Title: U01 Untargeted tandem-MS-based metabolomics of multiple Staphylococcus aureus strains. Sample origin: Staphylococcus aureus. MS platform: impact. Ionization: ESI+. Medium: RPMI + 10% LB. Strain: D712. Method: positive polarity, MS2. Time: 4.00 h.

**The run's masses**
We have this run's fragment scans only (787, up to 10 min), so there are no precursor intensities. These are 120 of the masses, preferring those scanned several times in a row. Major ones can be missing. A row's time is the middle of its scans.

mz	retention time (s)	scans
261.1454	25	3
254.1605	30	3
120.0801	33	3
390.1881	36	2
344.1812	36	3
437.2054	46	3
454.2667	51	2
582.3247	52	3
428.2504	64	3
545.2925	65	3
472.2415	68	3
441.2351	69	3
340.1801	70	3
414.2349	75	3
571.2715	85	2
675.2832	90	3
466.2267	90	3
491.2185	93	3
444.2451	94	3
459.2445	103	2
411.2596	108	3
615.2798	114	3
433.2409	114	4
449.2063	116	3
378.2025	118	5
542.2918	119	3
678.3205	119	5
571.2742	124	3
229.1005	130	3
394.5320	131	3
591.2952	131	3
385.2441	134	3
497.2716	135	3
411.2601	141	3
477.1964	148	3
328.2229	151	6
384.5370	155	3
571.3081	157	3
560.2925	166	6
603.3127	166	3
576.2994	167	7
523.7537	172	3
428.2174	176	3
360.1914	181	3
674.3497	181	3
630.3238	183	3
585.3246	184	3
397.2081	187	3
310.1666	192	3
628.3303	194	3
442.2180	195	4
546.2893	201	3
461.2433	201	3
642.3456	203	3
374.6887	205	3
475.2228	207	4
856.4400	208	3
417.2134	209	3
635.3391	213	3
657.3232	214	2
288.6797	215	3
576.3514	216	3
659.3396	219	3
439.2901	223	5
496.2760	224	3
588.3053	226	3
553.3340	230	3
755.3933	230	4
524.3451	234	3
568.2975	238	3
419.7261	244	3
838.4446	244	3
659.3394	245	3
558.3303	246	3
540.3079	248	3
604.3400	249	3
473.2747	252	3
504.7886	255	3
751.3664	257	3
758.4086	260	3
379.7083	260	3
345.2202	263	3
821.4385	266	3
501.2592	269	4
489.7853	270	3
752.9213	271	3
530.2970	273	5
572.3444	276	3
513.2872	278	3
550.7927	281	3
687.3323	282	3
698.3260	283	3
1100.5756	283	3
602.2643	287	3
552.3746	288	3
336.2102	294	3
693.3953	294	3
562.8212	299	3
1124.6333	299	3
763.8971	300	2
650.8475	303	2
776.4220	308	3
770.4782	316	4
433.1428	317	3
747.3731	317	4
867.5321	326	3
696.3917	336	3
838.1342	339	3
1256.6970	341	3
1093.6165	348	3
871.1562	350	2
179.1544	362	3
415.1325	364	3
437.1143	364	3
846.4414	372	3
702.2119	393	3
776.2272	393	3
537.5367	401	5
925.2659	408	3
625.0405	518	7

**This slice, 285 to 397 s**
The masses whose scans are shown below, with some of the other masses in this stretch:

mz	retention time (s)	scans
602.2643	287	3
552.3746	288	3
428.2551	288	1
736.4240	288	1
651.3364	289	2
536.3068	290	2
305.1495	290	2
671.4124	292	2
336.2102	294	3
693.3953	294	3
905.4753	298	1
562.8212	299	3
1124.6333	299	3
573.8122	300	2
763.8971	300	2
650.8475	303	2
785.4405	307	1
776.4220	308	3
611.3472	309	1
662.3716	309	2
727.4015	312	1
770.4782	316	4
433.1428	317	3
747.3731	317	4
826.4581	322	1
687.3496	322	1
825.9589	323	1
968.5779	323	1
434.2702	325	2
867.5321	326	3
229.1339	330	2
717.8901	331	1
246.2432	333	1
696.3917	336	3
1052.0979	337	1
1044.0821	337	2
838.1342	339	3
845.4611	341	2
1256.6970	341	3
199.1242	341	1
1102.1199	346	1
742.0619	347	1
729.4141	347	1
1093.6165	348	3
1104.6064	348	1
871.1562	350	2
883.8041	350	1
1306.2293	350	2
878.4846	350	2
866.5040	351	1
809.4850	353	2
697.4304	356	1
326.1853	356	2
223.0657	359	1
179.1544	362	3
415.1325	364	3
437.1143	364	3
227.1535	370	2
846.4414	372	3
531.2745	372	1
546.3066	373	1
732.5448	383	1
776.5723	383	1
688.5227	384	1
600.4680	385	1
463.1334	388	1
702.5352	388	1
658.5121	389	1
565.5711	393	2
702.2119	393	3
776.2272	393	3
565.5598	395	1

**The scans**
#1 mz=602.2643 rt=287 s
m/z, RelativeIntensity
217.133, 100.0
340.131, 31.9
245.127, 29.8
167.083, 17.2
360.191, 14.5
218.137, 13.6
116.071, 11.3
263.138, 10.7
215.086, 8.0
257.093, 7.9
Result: Ion C29H40N5O7S+, likely [M+H]+ of C29H39N5O7S; structure open. Estimated probability 0.98.
Peaks: 340.131 C15H22N3O4S+; 263.138 C14H19N2O3+; 245.127 C14H17N2O2+; 217.133 C13H17N2O+; 116.071 C5H10NO2+
Chance of each structure for C29H39N5O7S [M+H]+: 22% CSCCC(NC(=O)C1CCC(=O)N1)C(=O)N1CCCC1C(=O)NC(Cc1ccccc1)C(=O)N1CCCC1C(=O)O (in silico); 78% not listed

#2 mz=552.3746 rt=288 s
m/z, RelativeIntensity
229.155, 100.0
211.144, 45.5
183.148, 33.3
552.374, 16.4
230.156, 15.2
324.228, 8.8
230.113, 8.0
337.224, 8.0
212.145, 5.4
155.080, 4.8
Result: Ion C28H50N5O6+, likely [M+H]+ of C28H49N5O6; structure open. Estimated probability 0.95.
Peaks: 552.374 C28H50N5O6+ precursor; 337.224 C17H29N4O3+; 324.228 C17H30N3O3+; 230.113 C9H16N3O4+; 229.155 C11H21N2O3+; 211.144 C11H19N2O2+; 183.148 C10H19N2O+; 155.080 C7H11N2O2+
Chance of each structure for C28H49N5O6 [M+H]+: 33% CC(C)CC(N)C(=O)N1CCCC1C(=O)NC(CC(C)C)C(=O)N1CCCC1C(=O)NC(CC(C)C)C(=O)O; 10% CCC(C)C(N)C(=O)N1CCCC1C(=O)NC(C(=O)N1CCCC1C(=O)NC(C(=O)O)C(C)CC)C(C)CC (in silico); 57% not listed

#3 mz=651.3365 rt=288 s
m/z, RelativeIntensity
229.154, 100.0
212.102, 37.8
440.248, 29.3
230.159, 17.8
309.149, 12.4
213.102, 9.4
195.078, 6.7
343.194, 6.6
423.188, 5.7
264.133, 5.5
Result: Ion C30H47N6O10+, likely [M+H]+ of C30H46N6O10; structure open. Estimated probability 0.93.
Peaks: 423.188 C19H27N4O7+; 264.133 C13H18N3O3+; 229.154 C11H21N2O3+; 213.102 C13H13N2O+; 212.102 C9H14N3O3+; 195.078 C14H11O+

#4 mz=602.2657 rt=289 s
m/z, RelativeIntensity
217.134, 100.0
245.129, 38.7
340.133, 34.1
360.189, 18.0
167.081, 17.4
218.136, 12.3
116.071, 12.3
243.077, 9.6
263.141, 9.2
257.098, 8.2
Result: Ion C29H40N5O7S+, likely [M+H]+ of C29H39N5O7S; structure open. Estimated probability 0.97.
Peaks: 257.098 C16H17OS+; 217.134 C13H17N2O+; 167.081 C8H11N2O2+; 116.071 C5H10NO2+
Chance of each structure for C29H39N5O7S [M+H]+: 22% CSCCC(NC(=O)C1CCC(=O)N1)C(=O)N1CCCC1C(=O)NC(Cc1ccccc1)C(=O)N1CCCC1C(=O)O (in silico); 78% not listed

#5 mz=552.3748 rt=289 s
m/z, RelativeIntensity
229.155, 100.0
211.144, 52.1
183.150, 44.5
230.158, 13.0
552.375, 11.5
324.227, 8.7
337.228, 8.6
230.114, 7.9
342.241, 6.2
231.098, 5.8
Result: Ion C28H50N5O6+, likely [M+H]+ of C28H49N5O6; structure open. Estimated probability 0.90.
Peaks: 552.375 C28H50N5O6+ precursor; 342.241 C22H32NO2+; 324.227 C17H30N3O3+; 231.098 C9H15N2O5+; 229.155 C11H21N2O3+; 211.144 C11H19N2O2+; 183.150 C10H19N2O+
Chance of each structure for C28H49N5O6 [M+H]+: 11% CC(C)CC(N)C(=O)N1CCCC1C(=O)NC(CC(C)C)C(=O)N1CCCC1C(=O)NC(CC(C)C)C(=O)O; 4% CCC(C)C(N)C(=O)N1CCCC1C(=O)NC(C(=O)N1CCCC1C(=O)NC(C(=O)O)C(C)CC)C(C)CC (in silico); 85% not listed

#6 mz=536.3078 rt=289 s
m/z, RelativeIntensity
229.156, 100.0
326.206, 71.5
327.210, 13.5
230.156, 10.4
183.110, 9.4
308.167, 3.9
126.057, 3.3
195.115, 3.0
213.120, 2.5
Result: Ion C26H42N5O7+, likely [M+H]+ of C26H41N5O7; structure open. Estimated probability 0.97. Likely class: Polypeptides.
Peaks: 326.206 C16H28N3O4+
Chance of each structure for C26H41N5O7 [M+H]+: 10% CCC(C)C(NC(=O)C1CCCN1C(=O)C1CCCN1C(=O)C(NC(=O)C1CCC(=O)N1)C(C)C)C(=O)O (in silico); 6% CC(C)CC(NC(=O)C1CCCN1C(=O)C1CCCN1C(=O)C(NC(=O)C1CCC(=O)N1)C(C)C)C(=O)O (in silico); 84% not listed

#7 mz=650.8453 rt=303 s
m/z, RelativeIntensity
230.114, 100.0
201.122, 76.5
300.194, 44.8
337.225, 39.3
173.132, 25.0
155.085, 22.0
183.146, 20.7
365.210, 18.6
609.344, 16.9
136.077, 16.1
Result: By mass alone: 173.132 C13H17+, 155.085 C12H11+. No confident formula. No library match.

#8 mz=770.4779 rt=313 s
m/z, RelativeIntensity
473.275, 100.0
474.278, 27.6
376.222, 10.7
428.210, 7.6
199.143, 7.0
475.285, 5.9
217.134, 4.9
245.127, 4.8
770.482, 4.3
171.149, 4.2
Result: Ion C40H64N7O8+, likely [M+H]+ of C40H63N7O8; structure open. Estimated probability 0.96. Likely class: Polypeptides.
Peaks: 770.482 C40H64N7O8+ precursor; 428.210 C18H30N5O7+; 245.127 C14H17N2O2+; 217.134 C13H17N2O+; 199.143 C10H19N2O2+; 171.149 C9H19N2O+
Chance of each structure for C40H63N7O8 [M+H]+: 15% CC(C)CC(NC(=O)C(Cc1ccccc1)NC(=O)C1CCCN1C(=O)C1CCCN1C(=O)C(NC(=O)C(NC(=O)C(N)C(C)C)C(C)C)C(C)C)C(=O)O (in silico); 85% not listed

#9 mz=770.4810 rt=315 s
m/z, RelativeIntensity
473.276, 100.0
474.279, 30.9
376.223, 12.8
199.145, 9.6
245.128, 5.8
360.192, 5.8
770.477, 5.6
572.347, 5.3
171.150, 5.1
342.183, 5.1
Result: Ion C40H64N7O8+, likely [M+H]+ of C40H63N7O8; structure open. Estimated probability 0.96. Likely class: Polypeptides.
Peaks: 770.477 C40H64N7O8+ precursor; 245.128 C14H17N2O2+; 199.145 C10H19N2O2+; 171.150 C9H19N2O+
Chance of each structure for C40H63N7O8 [M+H]+: 15% CC(C)CC(NC(=O)C(Cc1ccccc1)NC(=O)C1CCCN1C(=O)C1CCCN1C(=O)C(NC(=O)C(NC(=O)C(N)C(C)C)C(C)C)C(C)C)C(=O)O (in silico); 85% not listed

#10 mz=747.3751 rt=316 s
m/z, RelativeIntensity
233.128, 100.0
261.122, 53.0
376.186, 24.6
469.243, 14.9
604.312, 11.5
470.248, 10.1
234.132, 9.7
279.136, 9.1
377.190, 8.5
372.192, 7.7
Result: Ion C39H51N6O9+, likely [M+H]+ of C39H50N6O9; structure open. Estimated probability 0.95. Likely class: Polypeptides.
Peaks: 261.122 C14H17N2O3+; 233.128 C13H17N2O2+

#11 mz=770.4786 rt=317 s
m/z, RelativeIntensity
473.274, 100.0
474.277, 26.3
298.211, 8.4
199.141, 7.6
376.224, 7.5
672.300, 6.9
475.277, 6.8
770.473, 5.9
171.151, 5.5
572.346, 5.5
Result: Ion C40H64N7O8+, likely [M+H]+ of C40H63N7O8; structure open. Estimated probability 0.93. Likely class: Polypeptides.
Peaks: 770.473 C40H64N7O8+ precursor; 298.211 C15H28N3O3+
Chance of each structure for C40H63N7O8 [M+H]+: 15% CC(C)CC(NC(=O)C(Cc1ccccc1)NC(=O)C1CCCN1C(=O)C1CCCN1C(=O)C(NC(=O)C(NC(=O)C(N)C(C)C)C(C)C)C(C)C)C(=O)O (in silico); 85% not listed

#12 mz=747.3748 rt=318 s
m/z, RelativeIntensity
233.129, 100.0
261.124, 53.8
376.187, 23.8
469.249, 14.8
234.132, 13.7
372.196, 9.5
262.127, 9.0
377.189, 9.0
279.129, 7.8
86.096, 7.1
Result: Ion C39H51N6O9+, likely [M+H]+ of C39H50N6O9; structure open. Estimated probability 0.95. Likely class: Polypeptides.
Peaks: 279.129 C9H19N4O6+; 86.096 C5H12N+

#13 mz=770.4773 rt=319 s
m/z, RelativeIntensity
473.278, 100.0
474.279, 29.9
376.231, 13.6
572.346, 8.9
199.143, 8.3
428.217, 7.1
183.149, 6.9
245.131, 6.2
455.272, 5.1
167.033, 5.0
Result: Ion C40H64N7O8+, likely [M+H]+ of C40H63N7O8; structure open. Estimated probability 0.88. Likely class: Polypeptides.
Peaks: 428.217 C23H30N3O5+; 245.131 C19H17+; 199.143 C10H19N2O2+; 183.149 C10H19N2O+
Chance of each structure for C40H63N7O8 [M+H]+: 15% CC(C)CC(NC(=O)C(Cc1ccccc1)NC(=O)C1CCCN1C(=O)C1CCCN1C(=O)C(NC(=O)C(NC(=O)C(N)C(C)C)C(C)C)C(C)C)C(=O)O (in silico); 85% not listed

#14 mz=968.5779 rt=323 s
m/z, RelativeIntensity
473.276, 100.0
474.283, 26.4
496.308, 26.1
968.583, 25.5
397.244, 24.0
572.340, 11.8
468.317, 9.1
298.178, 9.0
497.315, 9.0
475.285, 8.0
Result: Tentatively CC(C)CC(NC(=O)C(Cc1ccccc1)NC(=O)C1CCCN1C(=O)C1CCCN1C(=O)C(NC(=O)C(NC(=O)C(NC(=O)C1CCCN1C(=O)C(N)C(C)O)C(C)C)C(C)C)C(C)C)C(=O)O or a related isomer (C49H77N9O11, [M+H]+). Estimated probability 0.50. Likely class: Polypeptides.
Chance of each structure for C49H77N9O11 [M+H]+: 38% CC(C)CC(NC(=O)C(Cc1ccccc1)NC(=O)C1CCCN1C(=O)C1CCCN1C(=O)C(NC(=O)C(NC(=O)C(NC(=O)C1CCCN1C(=O)C(N)C(C)O)C(C)C)C(C)C)C(C)C)C(=O)O; 62% not listed

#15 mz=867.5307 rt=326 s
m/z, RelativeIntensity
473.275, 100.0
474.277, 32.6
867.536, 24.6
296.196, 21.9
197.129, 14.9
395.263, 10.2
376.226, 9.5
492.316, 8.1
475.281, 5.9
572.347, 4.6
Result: Ion C45H71N8O9+, likely [M+H]+ of C45H70N8O9; structure open. Estimated probability 0.80.
Peaks: 867.536 C45H71N8O9+ precursor; 296.196 C15H26N3O3+

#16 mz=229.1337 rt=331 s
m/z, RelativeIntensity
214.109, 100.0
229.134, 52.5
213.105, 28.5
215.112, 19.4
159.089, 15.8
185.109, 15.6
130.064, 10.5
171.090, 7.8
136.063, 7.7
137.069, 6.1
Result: Best ion formula, uncertain: C14H17N2O+. A better scan would help confirm this. Estimated probability 0.79.
Peaks: 229.134 C14H17N2O+ precursor; 171.090 C11H11N2+; 137.069 C7H9N2O+; 130.064 C9H8N+
Chance of each structure for C14H16N2O [M+H]+: 7% 7-methoxy-1,2,3,4-tetrahydroacridin-9-amine, COc1ccc2nc3c(c(N)c2c1)CCCC3; 3% 1-ethyl-6-methoxy-3H,4H,9H-pyrido[3,4-b]indole, CCC1=NCCc2c1[nH]c1ccc(OC)cc21; 90% not listed

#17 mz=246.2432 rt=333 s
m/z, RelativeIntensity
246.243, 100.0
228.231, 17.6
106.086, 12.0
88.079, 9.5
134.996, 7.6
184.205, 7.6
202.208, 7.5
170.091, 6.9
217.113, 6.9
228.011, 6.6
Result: Ion formula C14H32NO2+; adduct and structure open.

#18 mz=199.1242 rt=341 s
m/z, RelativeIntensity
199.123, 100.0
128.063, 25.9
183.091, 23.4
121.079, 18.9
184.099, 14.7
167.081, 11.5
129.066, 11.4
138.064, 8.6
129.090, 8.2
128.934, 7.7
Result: Ion formula C13H15N2+; adduct and structure open. A better scan would help confirm this.

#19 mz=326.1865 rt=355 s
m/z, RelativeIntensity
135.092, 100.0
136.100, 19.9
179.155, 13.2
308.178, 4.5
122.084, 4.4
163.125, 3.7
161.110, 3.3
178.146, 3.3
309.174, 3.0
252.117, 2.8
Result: Ranked ion formulas (unconfirmed): C17H29NO3P+ 0.09. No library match.

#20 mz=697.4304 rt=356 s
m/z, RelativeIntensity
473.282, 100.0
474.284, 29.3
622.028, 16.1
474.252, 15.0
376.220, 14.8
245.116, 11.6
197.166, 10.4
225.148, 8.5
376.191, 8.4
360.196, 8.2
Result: Ion C37H57N6O7+, likely [M+H]+ of C37H56N6O7; structure open. Estimated probability 0.84. Likely class: Polypeptides. A better scan would help confirm this.
Peaks: 360.196 C24H26NO2+; 245.116 C15H17O3+; 225.148 C13H21O3+

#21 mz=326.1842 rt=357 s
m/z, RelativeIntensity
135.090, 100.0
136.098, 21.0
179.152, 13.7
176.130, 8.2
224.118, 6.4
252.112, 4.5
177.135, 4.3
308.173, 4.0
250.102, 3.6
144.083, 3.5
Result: Ion C19H24N3O2+, likely [M+H]+ of C19H23N3O2; structure open. Estimated probability 0.96. Likely class: Indoles and derivatives.
Peaks: 308.173 C19H22N3O+; 252.112 C15H14N3O+; 224.118 C14H14N3+; 135.090 C8H11N2+
Chance of each structure for C19H23N3O2 [M+H]+: 15% Cc1nc(CC(C)C)c(CC2(O)C(=O)Nc3ccccc32)nc1C (in silico); 85% not listed

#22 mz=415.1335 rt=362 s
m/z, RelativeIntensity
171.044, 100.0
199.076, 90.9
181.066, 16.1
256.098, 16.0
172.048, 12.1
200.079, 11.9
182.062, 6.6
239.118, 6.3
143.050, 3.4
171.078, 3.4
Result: C21H22N2O5S, seen as [M+H]+. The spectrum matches nafcillin, CCOc1ccc2ccccc2c1C(=O)NC1C(=O)N2C1SC(C)(C)C2C(=O)O (MSI level 2). Class: Organic acids and derivatives > Carboxylic acids and derivatives.
Peaks: 239.118 C15H15N2O+; 199.076 C10H15O2S+; 182.062 C9H12NOS+; 171.044 C11H7O2+

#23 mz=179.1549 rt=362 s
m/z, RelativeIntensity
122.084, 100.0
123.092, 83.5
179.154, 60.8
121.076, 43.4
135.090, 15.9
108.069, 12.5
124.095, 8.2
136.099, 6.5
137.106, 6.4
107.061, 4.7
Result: Ion C11H19N2+, likely [M+H]+ of C11H18N2; structure open. Estimated probability 0.99. Likely class: Diazines.
Peaks: 179.154 C11H19N2+ precursor; 137.106 C8H13N2+; 135.090 C8H11N2+; 123.092 C7H11N2+; 121.076 C7H9N2+
Chance of each structure for C11H18N2 [M+H]+: 48% Cc1cnc(C)c(CCC(C)C)n1; 12% 3,5-dimethyl-2-(3-methylbutyl)pyrazine, Cc1cnc(CCC(C)C)c(C)n1; 4% 5-Isopentyl-2,3-dimethylpyrazine, Cc1ncc(CCC(C)C)nc1C; 36% not listed

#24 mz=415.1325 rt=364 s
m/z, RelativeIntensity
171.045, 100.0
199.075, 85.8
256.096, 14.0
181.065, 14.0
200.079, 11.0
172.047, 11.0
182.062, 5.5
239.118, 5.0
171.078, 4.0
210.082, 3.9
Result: Neutral formula C21H22N2O5S ([M+H]+); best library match nafcillin, SMILES CCOc1ccc2ccccc2c1C(=O)NC1C(=O)N2C1SC(C)(C)C2C(=O)O. Compound class: Organic acids and derivatives / Carboxylic acids and derivatives.
Peaks: 256.096 C15H14NO3+; 239.118 C15H15N2O+; 182.062 C9H12NOS+; 171.045 C11H7O2+

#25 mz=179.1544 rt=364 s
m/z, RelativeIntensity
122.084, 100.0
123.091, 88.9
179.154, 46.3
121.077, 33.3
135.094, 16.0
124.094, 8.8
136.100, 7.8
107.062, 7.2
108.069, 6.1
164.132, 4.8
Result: Ion C11H19N2+, likely [M+H]+ of C11H18N2; structure open. Estimated probability 0.99. Likely class: Diazines.
Peaks: 179.154 C11H19N2+ precursor; 123.091 C7H11N2+; 121.077 C7H9N2+
Chance of each structure for C11H18N2 [M+H]+: 48% Cc1cnc(C)c(CCC(C)C)n1; 12% 3,5-dimethyl-2-(3-methylbutyl)pyrazine, Cc1cnc(CCC(C)C)c(C)n1; 4% 5-Isopentyl-2,3-dimethylpyrazine, Cc1ncc(CCC(C)C)nc1C; 36% not listed

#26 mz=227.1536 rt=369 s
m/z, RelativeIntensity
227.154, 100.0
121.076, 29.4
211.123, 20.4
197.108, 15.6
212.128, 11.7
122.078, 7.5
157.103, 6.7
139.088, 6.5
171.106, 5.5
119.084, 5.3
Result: Ion C15H19N2+, likely [M+H]+ of C15H18N2; structure open. A better scan would help confirm this. Estimated probability 0.81.
Peaks: 227.154 C15H19N2+ precursor; 211.123 C14H15N2+; 197.108 C13H13N2+; 121.076 C7H9N2+; 119.084 C9H11+

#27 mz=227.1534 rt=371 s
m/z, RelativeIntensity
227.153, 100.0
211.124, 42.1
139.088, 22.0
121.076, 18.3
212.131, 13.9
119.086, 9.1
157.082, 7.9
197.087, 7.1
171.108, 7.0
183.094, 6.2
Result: Ion C15H19N2+, likely [M+H]+ of C15H18N2; structure open. Estimated probability 0.90.
Peaks: 227.153 C15H19N2+ precursor; 211.124 C14H15N2+; 121.076 C7H9N2+; 119.086 C9H11+

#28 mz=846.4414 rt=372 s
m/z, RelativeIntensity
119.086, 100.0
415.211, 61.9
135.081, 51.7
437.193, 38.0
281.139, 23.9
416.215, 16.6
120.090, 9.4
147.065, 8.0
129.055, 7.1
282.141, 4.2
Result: Best ion formula, uncertain: C48H64NO12+. This ion alone may not settle the call. Estimated probability 0.67.
Peaks: 437.193 C26H29O6+; 415.211 C24H31O6+; 147.065 C6H11O4+; 135.081 C9H11O+; 129.055 C6H9O3+; 119.086 C9H11+

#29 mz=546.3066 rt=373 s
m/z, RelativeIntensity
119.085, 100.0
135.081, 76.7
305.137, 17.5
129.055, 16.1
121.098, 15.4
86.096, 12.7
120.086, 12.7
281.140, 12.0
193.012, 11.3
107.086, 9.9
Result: By mass alone: 107.086 C8H11+, 86.096 C5H12N+. No confident formula. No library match.

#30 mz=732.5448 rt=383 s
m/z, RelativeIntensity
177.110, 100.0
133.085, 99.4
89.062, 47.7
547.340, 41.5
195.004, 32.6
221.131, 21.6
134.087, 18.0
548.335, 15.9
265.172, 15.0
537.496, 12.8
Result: Ion C36H78NO13+, likely [M+NH4]+ of C36H74O13; structure open. Estimated probability 0.80. Likely class: Organooxygen compounds. A better scan would help confirm this.
Peaks: 221.131 C17H17+; 177.110 C8H17O4+; 133.085 C6H13O3+
Chance of each structure for C36H74O13 [M+NH4]+: 17% CCCCCCCCCCCCOCCOCCOCCOCCOCCOCCOCCOCCOCCOCCOCCOCCO; 3% CCCCCCCCCCC(C)OCCOCCOCCOCCOCCOCCOCCOCCOCCOCCOCCOCCO (in silico); 80% not listed

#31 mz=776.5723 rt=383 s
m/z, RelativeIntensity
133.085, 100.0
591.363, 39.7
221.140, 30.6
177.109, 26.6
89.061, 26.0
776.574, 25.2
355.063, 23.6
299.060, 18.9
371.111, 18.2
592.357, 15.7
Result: Best ion formula, uncertain: C38H82NO14+. Estimated probability 0.56.
Peaks: 776.574 C38H82NO14+ precursor; 299.060 C9H15O11+; 133.085 C6H13O3+

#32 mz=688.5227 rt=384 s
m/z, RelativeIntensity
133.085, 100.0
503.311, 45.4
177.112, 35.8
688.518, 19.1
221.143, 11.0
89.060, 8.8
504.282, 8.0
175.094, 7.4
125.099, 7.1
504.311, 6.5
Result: Ion C34H74NO12+, likely [M+NH4]+ of C34H70O12; structure open. Estimated probability 0.81. Likely class: Organooxygen compounds. A better scan would help confirm this.
Peaks: 688.518 C34H74NO12+ precursor; 177.112 C8H17O4+; 175.094 C8H15O4+; 133.085 C6H13O3+; 89.060 C4H9O2+
Chance of each structure for C34H70O12 [M+NH4]+: 29% CCCCCCCCCCCCOCCOCCOCCOCCOCCOCCOCCOCCOCCOCCOCCO; 3% CCCCCCCCCCC(C)OCCOCCOCCOCCOCCOCCOCCOCCOCCOCCOCCO (in silico); 68% not listed

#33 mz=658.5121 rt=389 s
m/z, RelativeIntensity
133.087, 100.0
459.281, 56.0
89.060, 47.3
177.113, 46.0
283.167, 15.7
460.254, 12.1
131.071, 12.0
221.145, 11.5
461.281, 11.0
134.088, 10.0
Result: Best ion formula, uncertain: C33H72NO11+. Estimated probability 0.78.
Peaks: 459.281 C20H43O11+; 283.167 C19H23O2+; 177.113 C8H17O4+; 131.071 C6H11O3+; 89.060 C4H9O2+

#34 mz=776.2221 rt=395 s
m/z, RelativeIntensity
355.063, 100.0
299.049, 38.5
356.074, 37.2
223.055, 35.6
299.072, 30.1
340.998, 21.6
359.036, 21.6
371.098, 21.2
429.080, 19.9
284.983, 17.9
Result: Likely siloxane background ion. A better scan would help confirm this. Estimated probability 0.93.

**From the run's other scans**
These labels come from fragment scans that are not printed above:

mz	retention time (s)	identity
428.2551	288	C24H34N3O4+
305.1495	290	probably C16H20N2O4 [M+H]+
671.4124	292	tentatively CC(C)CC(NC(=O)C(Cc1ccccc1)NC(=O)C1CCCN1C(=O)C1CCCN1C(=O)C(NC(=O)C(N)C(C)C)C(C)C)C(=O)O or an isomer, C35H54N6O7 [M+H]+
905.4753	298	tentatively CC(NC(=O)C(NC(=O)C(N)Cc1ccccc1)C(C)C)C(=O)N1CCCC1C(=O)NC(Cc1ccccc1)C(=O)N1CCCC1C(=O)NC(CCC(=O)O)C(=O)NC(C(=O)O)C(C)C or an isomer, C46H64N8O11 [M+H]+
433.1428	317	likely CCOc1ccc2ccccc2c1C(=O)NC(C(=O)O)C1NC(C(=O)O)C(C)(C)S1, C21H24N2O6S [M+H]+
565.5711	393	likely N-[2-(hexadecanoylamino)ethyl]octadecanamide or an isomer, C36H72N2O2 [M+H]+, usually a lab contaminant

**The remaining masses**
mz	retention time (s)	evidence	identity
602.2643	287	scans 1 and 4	probably C29H39N5O7S [M+H]+
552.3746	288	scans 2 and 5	probably C28H49N5O6 [M+H]+
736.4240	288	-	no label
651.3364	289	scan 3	probably C30H46N6O10 [M+H]+
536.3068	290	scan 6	probably C26H41N5O7 [M+H]+
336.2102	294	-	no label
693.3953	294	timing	probably [M+Na]+ of the molecule that gives 671.4124 (C35H54N6O7)
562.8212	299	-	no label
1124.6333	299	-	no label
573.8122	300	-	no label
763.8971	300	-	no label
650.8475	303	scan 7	no label
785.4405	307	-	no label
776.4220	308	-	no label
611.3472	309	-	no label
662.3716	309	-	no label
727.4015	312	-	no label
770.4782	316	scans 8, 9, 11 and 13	probably C40H63N7O8 [M+H]+
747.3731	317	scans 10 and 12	probably C39H50N6O9 [M+H]+
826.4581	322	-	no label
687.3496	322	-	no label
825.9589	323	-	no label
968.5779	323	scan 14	tentatively CC(C)CC(NC(=O)C(Cc1ccccc1)NC(=O)C1CCCN1C(=O)C1CCCN1C(=O)C(NC(=O)C(NC(=O)C(NC(=O)C1CCCN1C(=O)C(N)C(C)O)C(C)C)C(C)C)C(C)C)C(=O)O or an isomer, C49H77N9O11 [M+H]+
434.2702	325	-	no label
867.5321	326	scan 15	probably C45H70N8O9 [M+H]+
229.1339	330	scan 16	tentatively C14H17N2O+
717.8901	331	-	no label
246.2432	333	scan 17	probably C14H32NO2+
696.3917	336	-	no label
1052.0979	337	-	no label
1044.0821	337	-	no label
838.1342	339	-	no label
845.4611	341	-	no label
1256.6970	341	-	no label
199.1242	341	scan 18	probably C13H15N2+
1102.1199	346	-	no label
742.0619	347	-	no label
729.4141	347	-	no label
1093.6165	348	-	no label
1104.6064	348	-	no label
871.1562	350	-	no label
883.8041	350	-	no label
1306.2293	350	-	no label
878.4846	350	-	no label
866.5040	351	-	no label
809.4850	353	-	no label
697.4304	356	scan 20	probably C37H56N6O7 [M+H]+
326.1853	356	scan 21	probably C19H23N3O2 [M+H]+
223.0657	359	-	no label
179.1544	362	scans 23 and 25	probably C11H18N2 [M+H]+
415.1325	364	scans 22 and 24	putatively nafcillin, C21H22N2O5S [M+H]+
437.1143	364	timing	probably [M+Na]+ of the molecule that gives 415.1325 (putatively nafcillin)
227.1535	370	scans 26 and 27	probably C15H18N2 [M+H]+
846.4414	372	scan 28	tentatively C48H64NO12+
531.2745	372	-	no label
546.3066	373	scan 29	no label
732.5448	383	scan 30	probably C36H74O13 [M+NH4]+
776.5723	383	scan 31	tentatively C38H82NO14+
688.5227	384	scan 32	probably C34H70O12 [M+NH4]+
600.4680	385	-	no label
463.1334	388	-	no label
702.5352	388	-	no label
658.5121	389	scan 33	tentatively C33H72NO11+
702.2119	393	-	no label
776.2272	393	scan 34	probably a siloxane background ion
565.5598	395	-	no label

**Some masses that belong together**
- At 292 s, 2 masses probably come from one molecule, tentatively CC(C)CC(NC(=O)C(Cc1ccccc1)NC(=O)C1CCCN1C(=O)C1CCCN1C(=O)C(NC(=O)C(N)C(C)C)C(C)C)C(=O)O or an isomer (C35H54N6O7): 671.4124 [M+H]+ and 693.3953 [M+Na]+.
- At 364 s, 2 masses probably come from one molecule, putatively nafcillin (C21H22N2O5S): 415.1325 [M+H]+ and 437.1143 [M+Na]+.